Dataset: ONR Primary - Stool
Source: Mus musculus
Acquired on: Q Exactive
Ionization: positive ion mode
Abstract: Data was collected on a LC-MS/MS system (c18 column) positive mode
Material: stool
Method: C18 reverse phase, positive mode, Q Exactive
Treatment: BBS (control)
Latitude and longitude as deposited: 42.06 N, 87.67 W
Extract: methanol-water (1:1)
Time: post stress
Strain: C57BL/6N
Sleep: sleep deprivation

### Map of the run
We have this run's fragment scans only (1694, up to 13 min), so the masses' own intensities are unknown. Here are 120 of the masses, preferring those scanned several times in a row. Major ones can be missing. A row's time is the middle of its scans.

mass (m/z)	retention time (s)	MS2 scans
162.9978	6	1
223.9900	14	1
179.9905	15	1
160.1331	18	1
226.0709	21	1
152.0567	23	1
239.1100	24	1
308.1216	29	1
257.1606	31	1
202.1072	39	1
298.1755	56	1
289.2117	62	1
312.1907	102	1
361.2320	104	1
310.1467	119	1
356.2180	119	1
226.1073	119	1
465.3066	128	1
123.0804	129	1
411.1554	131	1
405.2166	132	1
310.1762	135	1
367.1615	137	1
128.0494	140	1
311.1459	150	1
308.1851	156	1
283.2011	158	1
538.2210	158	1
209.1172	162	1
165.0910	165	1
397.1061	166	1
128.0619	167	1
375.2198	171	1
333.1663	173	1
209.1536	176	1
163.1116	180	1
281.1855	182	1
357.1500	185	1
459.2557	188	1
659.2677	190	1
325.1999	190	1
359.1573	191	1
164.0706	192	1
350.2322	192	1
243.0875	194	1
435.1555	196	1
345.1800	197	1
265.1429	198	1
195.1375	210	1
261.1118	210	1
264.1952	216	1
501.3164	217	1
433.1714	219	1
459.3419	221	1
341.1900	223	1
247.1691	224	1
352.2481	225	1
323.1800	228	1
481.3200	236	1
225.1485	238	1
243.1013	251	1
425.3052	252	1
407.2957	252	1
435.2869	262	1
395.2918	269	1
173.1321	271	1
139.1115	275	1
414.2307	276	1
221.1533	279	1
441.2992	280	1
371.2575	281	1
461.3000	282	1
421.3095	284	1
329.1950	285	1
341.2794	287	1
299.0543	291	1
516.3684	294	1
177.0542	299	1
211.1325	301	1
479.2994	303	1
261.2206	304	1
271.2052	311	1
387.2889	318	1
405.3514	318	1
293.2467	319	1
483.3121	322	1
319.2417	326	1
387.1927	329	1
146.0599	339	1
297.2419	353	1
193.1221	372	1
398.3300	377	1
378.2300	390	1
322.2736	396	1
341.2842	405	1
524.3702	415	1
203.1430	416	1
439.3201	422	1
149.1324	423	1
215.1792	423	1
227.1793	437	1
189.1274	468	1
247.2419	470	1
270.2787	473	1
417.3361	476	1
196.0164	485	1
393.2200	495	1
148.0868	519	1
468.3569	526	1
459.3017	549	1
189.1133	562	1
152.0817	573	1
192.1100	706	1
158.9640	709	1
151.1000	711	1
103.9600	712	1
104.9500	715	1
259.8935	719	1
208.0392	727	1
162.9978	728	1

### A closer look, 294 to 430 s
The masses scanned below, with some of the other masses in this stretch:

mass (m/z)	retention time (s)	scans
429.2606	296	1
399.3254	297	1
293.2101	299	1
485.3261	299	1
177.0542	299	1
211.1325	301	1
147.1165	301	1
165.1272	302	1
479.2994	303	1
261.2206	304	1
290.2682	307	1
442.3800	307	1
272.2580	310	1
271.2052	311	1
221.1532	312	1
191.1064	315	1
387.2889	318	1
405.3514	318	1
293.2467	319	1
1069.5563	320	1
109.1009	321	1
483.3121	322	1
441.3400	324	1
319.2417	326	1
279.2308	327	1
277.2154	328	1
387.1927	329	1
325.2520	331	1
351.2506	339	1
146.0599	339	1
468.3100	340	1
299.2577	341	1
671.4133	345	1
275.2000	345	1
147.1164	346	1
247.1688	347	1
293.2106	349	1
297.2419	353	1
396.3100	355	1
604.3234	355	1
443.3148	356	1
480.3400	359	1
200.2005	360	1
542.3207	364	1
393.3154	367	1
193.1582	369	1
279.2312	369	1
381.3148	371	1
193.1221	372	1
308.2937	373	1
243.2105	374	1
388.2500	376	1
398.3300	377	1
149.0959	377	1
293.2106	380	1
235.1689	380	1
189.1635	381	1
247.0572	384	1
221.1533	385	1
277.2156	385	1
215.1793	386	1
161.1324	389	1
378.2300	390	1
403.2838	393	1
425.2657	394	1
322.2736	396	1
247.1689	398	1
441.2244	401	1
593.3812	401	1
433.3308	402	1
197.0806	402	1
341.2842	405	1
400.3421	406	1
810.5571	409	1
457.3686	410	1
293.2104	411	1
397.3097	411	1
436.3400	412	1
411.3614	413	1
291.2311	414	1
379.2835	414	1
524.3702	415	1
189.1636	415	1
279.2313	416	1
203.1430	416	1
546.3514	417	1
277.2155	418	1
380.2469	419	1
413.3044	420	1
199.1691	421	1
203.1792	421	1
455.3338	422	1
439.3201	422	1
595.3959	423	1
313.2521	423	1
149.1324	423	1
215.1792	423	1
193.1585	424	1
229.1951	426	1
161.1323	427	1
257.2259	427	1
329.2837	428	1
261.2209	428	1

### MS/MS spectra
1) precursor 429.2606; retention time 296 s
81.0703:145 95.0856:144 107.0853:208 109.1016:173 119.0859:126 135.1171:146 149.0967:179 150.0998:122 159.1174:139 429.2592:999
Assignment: Ion C24H38NaO5+, likely [M+Na]+ of C24H38O5; structure open.
Annotated peaks:
429.2592: C24H38NaO5+ (precursor)
159.1174: C12H15+
149.0967: C10H13O+
135.1171: C10H15+
119.0859: C9H11+
109.1016: C8H13+
107.0853: C8H11+
95.0856: C7H11+
81.0703: C6H9+

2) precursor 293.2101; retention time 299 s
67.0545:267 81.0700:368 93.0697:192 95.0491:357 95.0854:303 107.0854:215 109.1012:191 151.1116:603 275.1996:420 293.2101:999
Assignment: Ion formula C18H29O3+; adduct and structure open.
Annotated peaks:
293.2101: C18H29O3+ (precursor)
275.1996: C18H27O2+
151.1116: C10H15O+
109.1012: C8H13+
107.0854: C8H11+
95.0854: C7H11+
95.0491: C6H7O+
93.0697: C7H9+
81.0700: C6H9+
67.0545: C5H7+

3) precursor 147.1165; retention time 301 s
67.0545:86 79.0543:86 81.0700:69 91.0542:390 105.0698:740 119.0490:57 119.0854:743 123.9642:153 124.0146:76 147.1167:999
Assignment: Ion formula C11H15+; adduct and structure open.
Annotated peaks:
147.1167: C11H15+ (precursor)
119.0854: C9H11+
105.0698: C8H9+
91.0542: C7H7+
81.0700: C6H9+
79.0543: C6H7+
67.0545: C5H7+

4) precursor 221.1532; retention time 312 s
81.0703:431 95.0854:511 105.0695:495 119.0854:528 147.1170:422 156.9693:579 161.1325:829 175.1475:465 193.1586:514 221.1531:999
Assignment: Ion formula C14H21O2+; adduct and structure open.
Annotated peaks:
221.1531: C14H21O2+ (precursor)
193.1586: C13H21O+
175.1475: C13H19+
161.1325: C12H17+
147.1170: C11H15+
119.0854: C9H11+
105.0695: C8H9+
95.0854: C7H11+
81.0703: C6H9+

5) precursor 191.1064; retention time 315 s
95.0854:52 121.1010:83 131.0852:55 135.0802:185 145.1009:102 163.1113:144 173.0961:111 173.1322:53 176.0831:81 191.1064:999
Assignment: Ion formula C12H15O2+; adduct and structure open. May be an in-source fragment.
Annotated peaks:
191.1064: C12H15O2+ (precursor)
176.0831: C11H12O2+•
173.0961: C12H13O+
163.1113: C11H15O+
145.1009: C11H13+
135.0802: C9H11O+
131.0852: C10H11+
121.1010: C9H13+
95.0854: C7H11+

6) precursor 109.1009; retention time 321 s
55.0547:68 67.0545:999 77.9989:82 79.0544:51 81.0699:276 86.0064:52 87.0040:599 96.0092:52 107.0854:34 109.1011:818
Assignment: Ion formula C8H13+; adduct and structure open.
Annotated peaks:
109.1011: C8H13+ (precursor)
81.0699: C6H9+
79.0544: C6H7+
67.0545: C5H7+
55.0547: C4H7+

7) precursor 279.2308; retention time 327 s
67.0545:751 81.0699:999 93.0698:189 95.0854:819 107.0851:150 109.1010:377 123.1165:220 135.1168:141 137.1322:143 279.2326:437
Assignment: Ion formula C18H31O2+; adduct and structure open.
Annotated peaks:
279.2326: C18H31O2+ (precursor)
137.1322: C10H17+
135.1168: C10H15+
123.1165: C9H15+
109.1010: C8H13+
107.0851: C8H11+
95.0854: C7H11+
93.0698: C7H9+
81.0699: C6H9+
67.0545: C5H7+

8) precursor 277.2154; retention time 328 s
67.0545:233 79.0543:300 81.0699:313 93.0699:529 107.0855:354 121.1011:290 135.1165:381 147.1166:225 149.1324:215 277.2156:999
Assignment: Ion formula C18H29O2+; adduct and structure open.
Annotated peaks:
277.2156: C18H29O2+ (precursor)
149.1324: C11H17+
147.1166: C11H15+
135.1165: C10H15+
121.1011: C9H13+
107.0855: C8H11+
93.0699: C7H9+
81.0699: C6H9+
79.0543: C6H7+
67.0545: C5H7+

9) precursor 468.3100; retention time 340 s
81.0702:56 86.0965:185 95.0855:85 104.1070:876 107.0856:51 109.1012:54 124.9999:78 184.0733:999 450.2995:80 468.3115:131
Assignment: Ion formula C22H47NO7P+; adduct and structure open.
Annotated peaks:
468.3115: C22H47NO7P+ (precursor)
184.0733: C5H15NO4P+
124.9999: C2H6O4P+
109.1012: C8H13+
107.0856: C8H11+
104.1070: C5H14NO+
95.0855: C7H11+
86.0965: C5H12N+
81.0702: C6H9+

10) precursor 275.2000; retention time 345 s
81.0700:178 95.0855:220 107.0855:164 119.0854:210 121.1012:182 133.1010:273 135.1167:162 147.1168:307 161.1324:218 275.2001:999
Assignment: Ion formula C18H27O2+; adduct and structure open.
Annotated peaks:
275.2001: C18H27O2+ (precursor)
161.1324: C12H17+
147.1168: C11H15+
135.1167: C10H15+
133.1010: C10H13+
121.1012: C9H13+
119.0854: C9H11+
107.0855: C8H11+
95.0855: C7H11+
81.0700: C6H9+

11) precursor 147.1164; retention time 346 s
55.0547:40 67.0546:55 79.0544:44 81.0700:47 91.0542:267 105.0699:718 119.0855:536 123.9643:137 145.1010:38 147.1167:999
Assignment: Ion formula C11H15+; adduct and structure open.
Annotated peaks:
147.1167: C11H15+ (precursor)
119.0855: C9H11+
105.0699: C8H9+
91.0542: C7H7+
81.0700: C6H9+
79.0544: C6H7+
67.0546: C5H7+
55.0547: C4H7+

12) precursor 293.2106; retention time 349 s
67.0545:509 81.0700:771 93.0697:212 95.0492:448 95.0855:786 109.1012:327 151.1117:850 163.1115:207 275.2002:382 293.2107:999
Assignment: Ion formula C18H29O3+; adduct and structure open.
Annotated peaks:
293.2107: C18H29O3+ (precursor)
275.2002: C18H27O2+
163.1115: C11H15O+
151.1117: C10H15O+
109.1012: C8H13+
95.0855: C7H11+
95.0492: C6H7O+
93.0697: C7H9+
81.0700: C6H9+
67.0545: C5H7+

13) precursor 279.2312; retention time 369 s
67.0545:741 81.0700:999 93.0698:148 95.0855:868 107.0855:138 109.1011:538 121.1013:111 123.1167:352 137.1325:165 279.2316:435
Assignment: Ion formula C18H31O2+; adduct and structure open.
Annotated peaks:
279.2316: C18H31O2+ (precursor)
137.1325: C10H17+
123.1167: C9H15+
121.1013: C9H13+
109.1011: C8H13+
107.0855: C8H11+
95.0855: C7H11+
93.0698: C7H9+
81.0700: C6H9+
67.0545: C5H7+

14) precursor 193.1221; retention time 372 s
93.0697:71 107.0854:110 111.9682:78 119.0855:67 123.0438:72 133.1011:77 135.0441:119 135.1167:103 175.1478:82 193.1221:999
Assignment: Ion formula C12H17O2+; adduct and structure open.
Annotated peaks:
193.1221: C12H17O2+ (precursor)
135.1167: C10H15+
135.0441: C8H7O2+
133.1011: C10H13+
123.0438: C7H7O2+
119.0855: C9H11+
107.0854: C8H11+
93.0697: C7H9+

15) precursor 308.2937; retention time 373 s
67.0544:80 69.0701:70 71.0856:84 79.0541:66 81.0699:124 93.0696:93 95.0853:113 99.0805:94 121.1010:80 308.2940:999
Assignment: Ion formula C20H38NO+; adduct and structure open.
Annotated peaks:
308.2940: C20H38NO+ (precursor)
121.1010: C9H13+
99.0805: C6H11O+
95.0853: C7H11+
93.0696: C7H9+
81.0699: C6H9+
79.0541: C6H7+
71.0856: C5H11+
69.0701: C5H9+
67.0544: C5H7+

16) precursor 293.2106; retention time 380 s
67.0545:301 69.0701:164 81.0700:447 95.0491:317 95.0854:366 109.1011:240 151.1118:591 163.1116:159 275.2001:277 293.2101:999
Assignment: Ion formula C18H29O3+; adduct and structure open.
Annotated peaks:
293.2101: C18H29O3+ (precursor)
275.2001: C18H27O2+
163.1116: C11H15O+
151.1118: C10H15O+
109.1011: C8H13+
95.0854: C7H11+
95.0491: C6H7O+
81.0700: C6H9+
69.0701: C5H9+
67.0545: C5H7+

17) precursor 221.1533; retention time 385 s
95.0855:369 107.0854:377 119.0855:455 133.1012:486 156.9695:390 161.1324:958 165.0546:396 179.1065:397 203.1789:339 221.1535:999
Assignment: Ion formula C14H21O2+; adduct and structure open.
Annotated peaks:
221.1535: C14H21O2+ (precursor)
179.1065: C11H15O2+
161.1324: C12H17+
133.1012: C10H13+
119.0855: C9H11+
107.0854: C8H11+
95.0855: C7H11+

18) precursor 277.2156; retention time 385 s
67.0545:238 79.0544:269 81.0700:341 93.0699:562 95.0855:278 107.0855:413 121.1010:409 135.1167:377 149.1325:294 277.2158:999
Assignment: Ion formula C18H29O2+; adduct and structure open.
Annotated peaks:
277.2158: C18H29O2+ (precursor)
149.1325: C11H17+
135.1167: C10H15+
121.1010: C9H13+
107.0855: C8H11+
95.0855: C7H11+
93.0699: C7H9+
81.0700: C6H9+
79.0544: C6H7+
67.0545: C5H7+

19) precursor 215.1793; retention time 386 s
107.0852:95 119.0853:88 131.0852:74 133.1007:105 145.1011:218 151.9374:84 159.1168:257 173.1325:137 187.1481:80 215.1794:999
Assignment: Ion formula C16H23+; adduct and structure open.
Annotated peaks:
215.1794: C16H23+ (precursor)
187.1481: C14H19+
173.1325: C13H17+
159.1168: C12H15+
145.1011: C11H13+
133.1007: C10H13+
131.0852: C10H11+
119.0853: C9H11+
107.0852: C8H11+

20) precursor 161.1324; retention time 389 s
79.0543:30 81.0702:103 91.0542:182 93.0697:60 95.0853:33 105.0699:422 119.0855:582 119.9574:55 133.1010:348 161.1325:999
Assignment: Ion formula C12H17+; adduct and structure open.
Annotated peaks:
161.1325: C12H17+ (precursor)
133.1010: C10H13+
119.0855: C9H11+
105.0699: C8H9+
95.0853: C7H11+
93.0697: C7H9+
91.0542: C7H7+
81.0702: C6H9+
79.0543: C6H7+

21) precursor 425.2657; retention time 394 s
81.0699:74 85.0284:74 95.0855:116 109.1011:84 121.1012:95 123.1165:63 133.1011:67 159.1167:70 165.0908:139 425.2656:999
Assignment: Ion C25H38NaO4+, likely [M+Na]+ of C25H38O4; structure open. This ion alone may not settle the call.
Annotated peaks:
425.2656: C25H38NaO4+ (precursor)
165.0908: C10H13O2+
159.1167: C12H15+
133.1011: C10H13+
123.1165: C9H15+
121.1012: C9H13+
109.1011: C8H13+
95.0855: C7H11+
85.0284: C4H5O2+
81.0699: C6H9+

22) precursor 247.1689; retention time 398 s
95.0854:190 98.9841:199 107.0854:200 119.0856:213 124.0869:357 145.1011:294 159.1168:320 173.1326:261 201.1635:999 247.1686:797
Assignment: Ion formula C16H23O2+; adduct and structure open.
Ranked candidates for C16H22O2 [M+H]+:
19% C=C1CCCC2(C)CC3OC(=O)C4(CC4)C3CC12
3% CC1=C2C3OC(=O)C(C)(C)C3CCC2(C)C=CC1
78% other
Annotated peaks:
247.1686: C16H23O2+ (precursor)
201.1635: C15H21+
173.1326: C13H17+
159.1168: C12H15+
145.1011: C11H13+
119.0856: C9H11+
107.0854: C8H11+
95.0854: C7H11+

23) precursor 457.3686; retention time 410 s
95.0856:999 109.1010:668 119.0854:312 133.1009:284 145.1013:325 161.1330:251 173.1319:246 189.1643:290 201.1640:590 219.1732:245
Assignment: Level 3: related to the [M+H]+ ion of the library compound, CC(=CCCC(C)C1CCC2(C)C3=CCC4C(C)(C)C(=O)CCC4(C)C3CCC12C)C(=O)O, with +H2 (+2.0157 Da). So [M+H]+ of C30H48O3. The link is tentative.
Annotated peaks:
201.1640: C15H21+
189.1643: C14H21+
173.1319: C13H17+
161.1330: C12H17+
145.1013: C11H13+
133.1009: C10H13+
119.0854: C9H11+
109.1010: C8H13+
95.0856: C7H11+

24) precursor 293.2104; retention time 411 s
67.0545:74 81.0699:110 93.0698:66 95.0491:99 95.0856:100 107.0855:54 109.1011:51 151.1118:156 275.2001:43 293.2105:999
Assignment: Ion formula C18H29O3+; adduct and structure open. May be an in-source fragment.
Annotated peaks:
293.2105: C18H29O3+ (precursor)
275.2001: C18H27O2+
151.1118: C10H15O+
109.1011: C8H13+
107.0855: C8H11+
95.0856: C7H11+
95.0491: C6H7O+
93.0698: C7H9+
81.0699: C6H9+
67.0545: C5H7+

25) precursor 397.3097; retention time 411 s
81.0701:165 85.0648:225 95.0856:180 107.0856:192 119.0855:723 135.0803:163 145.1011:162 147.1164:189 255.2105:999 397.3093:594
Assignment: Ion formula C27H41O2+; adduct and structure open.
Annotated peaks:
397.3093: C27H41O2+ (precursor)
255.2105: C19H27+
147.1164: C11H15+
145.1011: C11H13+
135.0803: C9H11O+
119.0855: C9H11+
107.0856: C8H11+
95.0856: C7H11+
85.0648: C5H9O+
81.0701: C6H9+

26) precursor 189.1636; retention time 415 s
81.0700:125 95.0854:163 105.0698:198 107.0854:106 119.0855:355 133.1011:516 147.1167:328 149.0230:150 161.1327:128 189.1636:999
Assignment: Ion formula C14H21+; adduct and structure open.
Ranked candidates for C14H22O [M+H-H2O]+:
9% C=C(C)C1CCC2(C)CCC(O)C=C2C1
3% CC1(O)CCC2C=CCC3C(C21)C3(C)C (in silico)
3% CC1=CC2(C=CC(C)O2)C(C(C)C)CC1
85% other
Annotated peaks:
189.1636: C14H21+ (precursor)
161.1327: C12H17+
147.1167: C11H15+
133.1011: C10H13+
119.0855: C9H11+
107.0854: C8H11+
105.0698: C8H9+
95.0854: C7H11+
81.0700: C6H9+

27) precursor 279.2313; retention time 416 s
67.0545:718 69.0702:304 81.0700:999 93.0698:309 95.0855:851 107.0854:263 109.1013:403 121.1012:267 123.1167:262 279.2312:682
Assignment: Ion formula C18H31O2+; adduct and structure open. May be an in-source fragment.
Annotated peaks:
279.2312: C18H31O2+ (precursor)
123.1167: C9H15+
121.1012: C9H13+
109.1013: C8H13+
107.0854: C8H11+
95.0855: C7H11+
93.0698: C7H9+
81.0700: C6H9+
69.0702: C5H9+
67.0545: C5H7+

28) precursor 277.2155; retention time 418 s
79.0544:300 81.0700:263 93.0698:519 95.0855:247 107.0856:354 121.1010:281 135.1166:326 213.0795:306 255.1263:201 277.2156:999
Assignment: Ion formula C18H29O2+; adduct and structure open.
Annotated peaks:
277.2156: C18H29O2+ (precursor)
135.1166: C10H15+
121.1010: C9H13+
107.0856: C8H11+
95.0855: C7H11+
93.0698: C7H9+
81.0700: C6H9+
79.0544: C6H7+

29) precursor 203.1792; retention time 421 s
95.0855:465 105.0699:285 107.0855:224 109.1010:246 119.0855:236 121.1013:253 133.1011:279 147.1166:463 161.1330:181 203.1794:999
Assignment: Ion formula C15H23+; adduct and structure open.
Annotated peaks:
203.1794: C15H23+ (precursor)
161.1330: C12H17+
147.1166: C11H15+
133.1011: C10H13+
121.1013: C9H13+
119.0855: C9H11+
109.1010: C8H13+
107.0855: C8H11+
105.0699: C8H9+
95.0855: C7H11+

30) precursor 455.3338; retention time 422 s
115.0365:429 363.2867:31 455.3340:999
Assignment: Ion C24H48NaO6+, likely [M+Na]+ of C24H48O6; structure open.
Annotated peaks:
455.3340: C24H48NaO6+ (precursor)
363.2867: C21H40NaO3+
115.0365: C3H8NaO3+

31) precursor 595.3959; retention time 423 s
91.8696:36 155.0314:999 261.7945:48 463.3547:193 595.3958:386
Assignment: Best ion formula, uncertain: C35H56NaO6+.
Annotated peaks:
595.3958: C35H56NaO6+ (precursor)
463.3547: C30H48NaO2+
155.0314: C5H8NaO4+

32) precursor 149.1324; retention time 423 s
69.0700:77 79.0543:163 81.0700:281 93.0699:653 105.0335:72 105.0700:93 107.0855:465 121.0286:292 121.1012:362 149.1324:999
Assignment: Ion formula C11H17+; adduct and structure open.
Annotated peaks:
149.1324: C11H17+ (precursor)
121.1012: C9H13+
107.0855: C8H11+
105.0700: C8H9+
93.0699: C7H9+
81.0700: C6H9+
79.0543: C6H7+
69.0700: C5H9+

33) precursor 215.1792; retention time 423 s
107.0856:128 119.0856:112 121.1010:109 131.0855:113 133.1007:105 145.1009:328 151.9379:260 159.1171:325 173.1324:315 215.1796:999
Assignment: Ion formula C16H23+; adduct and structure open.
Annotated peaks:
215.1796: C16H23+ (precursor)
173.1324: C13H17+
159.1171: C12H15+
145.1009: C11H13+
133.1007: C10H13+
131.0855: C10H11+
121.1010: C9H13+
119.0856: C9H11+
107.0856: C8H11+

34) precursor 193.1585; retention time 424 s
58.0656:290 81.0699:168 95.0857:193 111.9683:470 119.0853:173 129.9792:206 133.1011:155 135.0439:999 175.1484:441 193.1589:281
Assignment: Ion C13H21O+, likely [M+H]+ of C13H20O; structure open. Much of the strong signal is not assigned to this ion.

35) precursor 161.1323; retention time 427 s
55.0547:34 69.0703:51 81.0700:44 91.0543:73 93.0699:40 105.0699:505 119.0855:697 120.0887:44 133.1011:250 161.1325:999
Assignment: Ion formula C12H17+; adduct and structure open.
Annotated peaks:
161.1325: C12H17+ (precursor)
133.1011: C10H13+
119.0855: C9H11+
105.0699: C8H9+
93.0699: C7H9+
91.0543: C7H7+
81.0700: C6H9+
69.0703: C5H9+
55.0547: C4H7+

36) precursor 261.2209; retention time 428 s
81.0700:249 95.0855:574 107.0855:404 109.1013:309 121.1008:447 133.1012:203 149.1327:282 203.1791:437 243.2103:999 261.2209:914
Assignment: Ion formula C18H29O+; adduct and structure open.
Annotated peaks:
261.2209: C18H29O+ (precursor)
243.2103: C18H27+
203.1791: C15H23+
149.1327: C11H17+
133.1012: C10H13+
121.1008: C9H13+
109.1013: C8H13+
107.0855: C8H11+
95.0855: C7H11+
81.0700: C6H9+

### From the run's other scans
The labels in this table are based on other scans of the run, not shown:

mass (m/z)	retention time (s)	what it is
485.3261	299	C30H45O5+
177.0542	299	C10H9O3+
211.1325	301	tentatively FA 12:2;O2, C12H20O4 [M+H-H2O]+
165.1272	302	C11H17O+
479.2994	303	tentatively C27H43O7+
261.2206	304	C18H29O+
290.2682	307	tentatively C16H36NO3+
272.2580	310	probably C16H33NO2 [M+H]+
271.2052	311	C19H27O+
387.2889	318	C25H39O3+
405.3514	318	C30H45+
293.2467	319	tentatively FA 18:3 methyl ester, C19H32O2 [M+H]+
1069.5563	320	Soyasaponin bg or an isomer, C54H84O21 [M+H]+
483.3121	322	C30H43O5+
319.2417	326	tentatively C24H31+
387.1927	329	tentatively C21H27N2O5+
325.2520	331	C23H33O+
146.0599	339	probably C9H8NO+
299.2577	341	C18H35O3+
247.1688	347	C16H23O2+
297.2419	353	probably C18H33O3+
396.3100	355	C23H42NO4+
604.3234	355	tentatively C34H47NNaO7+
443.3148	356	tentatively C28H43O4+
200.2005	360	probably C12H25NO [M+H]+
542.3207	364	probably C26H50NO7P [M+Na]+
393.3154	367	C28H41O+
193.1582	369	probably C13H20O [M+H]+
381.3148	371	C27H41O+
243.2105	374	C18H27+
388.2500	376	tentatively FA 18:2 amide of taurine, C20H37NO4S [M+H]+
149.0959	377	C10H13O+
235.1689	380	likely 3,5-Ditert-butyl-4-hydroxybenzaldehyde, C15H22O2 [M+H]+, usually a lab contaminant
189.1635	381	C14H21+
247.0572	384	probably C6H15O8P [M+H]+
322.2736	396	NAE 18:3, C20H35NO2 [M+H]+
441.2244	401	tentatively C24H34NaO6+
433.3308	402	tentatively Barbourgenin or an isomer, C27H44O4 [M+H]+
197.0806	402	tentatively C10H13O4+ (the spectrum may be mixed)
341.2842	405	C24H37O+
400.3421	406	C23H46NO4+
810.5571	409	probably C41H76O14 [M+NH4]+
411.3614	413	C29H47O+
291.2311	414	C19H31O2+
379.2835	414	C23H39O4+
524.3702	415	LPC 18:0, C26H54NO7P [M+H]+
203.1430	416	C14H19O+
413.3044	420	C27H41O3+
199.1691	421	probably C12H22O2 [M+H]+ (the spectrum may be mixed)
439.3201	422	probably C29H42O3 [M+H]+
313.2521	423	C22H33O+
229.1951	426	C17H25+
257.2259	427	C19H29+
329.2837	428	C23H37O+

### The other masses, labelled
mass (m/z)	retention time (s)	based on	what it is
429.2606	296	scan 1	probably C24H38O5 [M+Na]+
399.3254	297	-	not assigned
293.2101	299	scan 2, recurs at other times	C18H29O3+ (perhaps background, or a peak's tail)
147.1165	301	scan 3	C11H15+
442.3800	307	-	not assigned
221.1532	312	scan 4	C14H21O2+
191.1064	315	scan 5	C12H15O2+
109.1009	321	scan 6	C8H13+
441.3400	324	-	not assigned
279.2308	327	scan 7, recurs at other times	C18H31O2+ (perhaps background, or a peak's tail)
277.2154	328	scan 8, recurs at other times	C18H29O2+ (perhaps background, or a peak's tail)
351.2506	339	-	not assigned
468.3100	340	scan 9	C22H47NO7P+
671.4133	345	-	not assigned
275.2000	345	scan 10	C18H27O2+
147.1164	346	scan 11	C11H15+
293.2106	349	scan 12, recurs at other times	C18H29O3+ (perhaps background, or a peak's tail)
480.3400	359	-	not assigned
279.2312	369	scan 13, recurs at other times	C18H31O2+ (perhaps background, or a peak's tail)
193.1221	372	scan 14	C12H17O2+
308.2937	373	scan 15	C20H38NO+
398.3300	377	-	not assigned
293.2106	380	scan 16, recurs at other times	C18H29O3+ (perhaps background, or a peak's tail)
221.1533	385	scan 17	C14H21O2+
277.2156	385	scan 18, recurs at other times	C18H29O2+ (perhaps background, or a peak's tail)
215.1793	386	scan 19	C16H23+
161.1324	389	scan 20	C12H17+
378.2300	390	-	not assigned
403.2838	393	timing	probably [M+H]+ of the molecule that gives 425.2657 (C25H38O4)
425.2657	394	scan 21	probably C25H38O4 [M+Na]+
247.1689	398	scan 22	C16H23O2+
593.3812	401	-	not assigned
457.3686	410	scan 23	probably C30H48O3 [M+H]+
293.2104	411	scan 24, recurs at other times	C18H29O3+ (perhaps background, or a peak's tail)
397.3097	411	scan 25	C27H41O2+
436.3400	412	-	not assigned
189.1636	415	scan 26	C14H21+
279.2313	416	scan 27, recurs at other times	C18H31O2+ (perhaps background, or a peak's tail)
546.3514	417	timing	probably [M+Na]+ of the molecule that gives 524.3702 (LPC 18:0)
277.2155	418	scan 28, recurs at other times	C18H29O2+ (perhaps background, or a peak's tail)
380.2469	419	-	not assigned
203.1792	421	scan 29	C15H23+
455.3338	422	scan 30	probably C24H48O6 [M+Na]+
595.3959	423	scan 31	tentatively C35H56NaO6+
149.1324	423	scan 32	C11H17+
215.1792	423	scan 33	C16H23+
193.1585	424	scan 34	probably C13H20O [M+H]+ (the spectrum may be mixed)
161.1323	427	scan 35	C12H17+
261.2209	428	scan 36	C18H29O+

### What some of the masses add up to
- At 394 s, 2 masses probably come from one molecule, C25H38O4: 425.2657 [M+Na]+ and 403.2838 [M+H]+.
- At 415 s, 2 masses probably come from one molecule, LPC 18:0 (C26H54NO7P): 524.3702 [M+H]+ and 546.3514 [M+Na]+.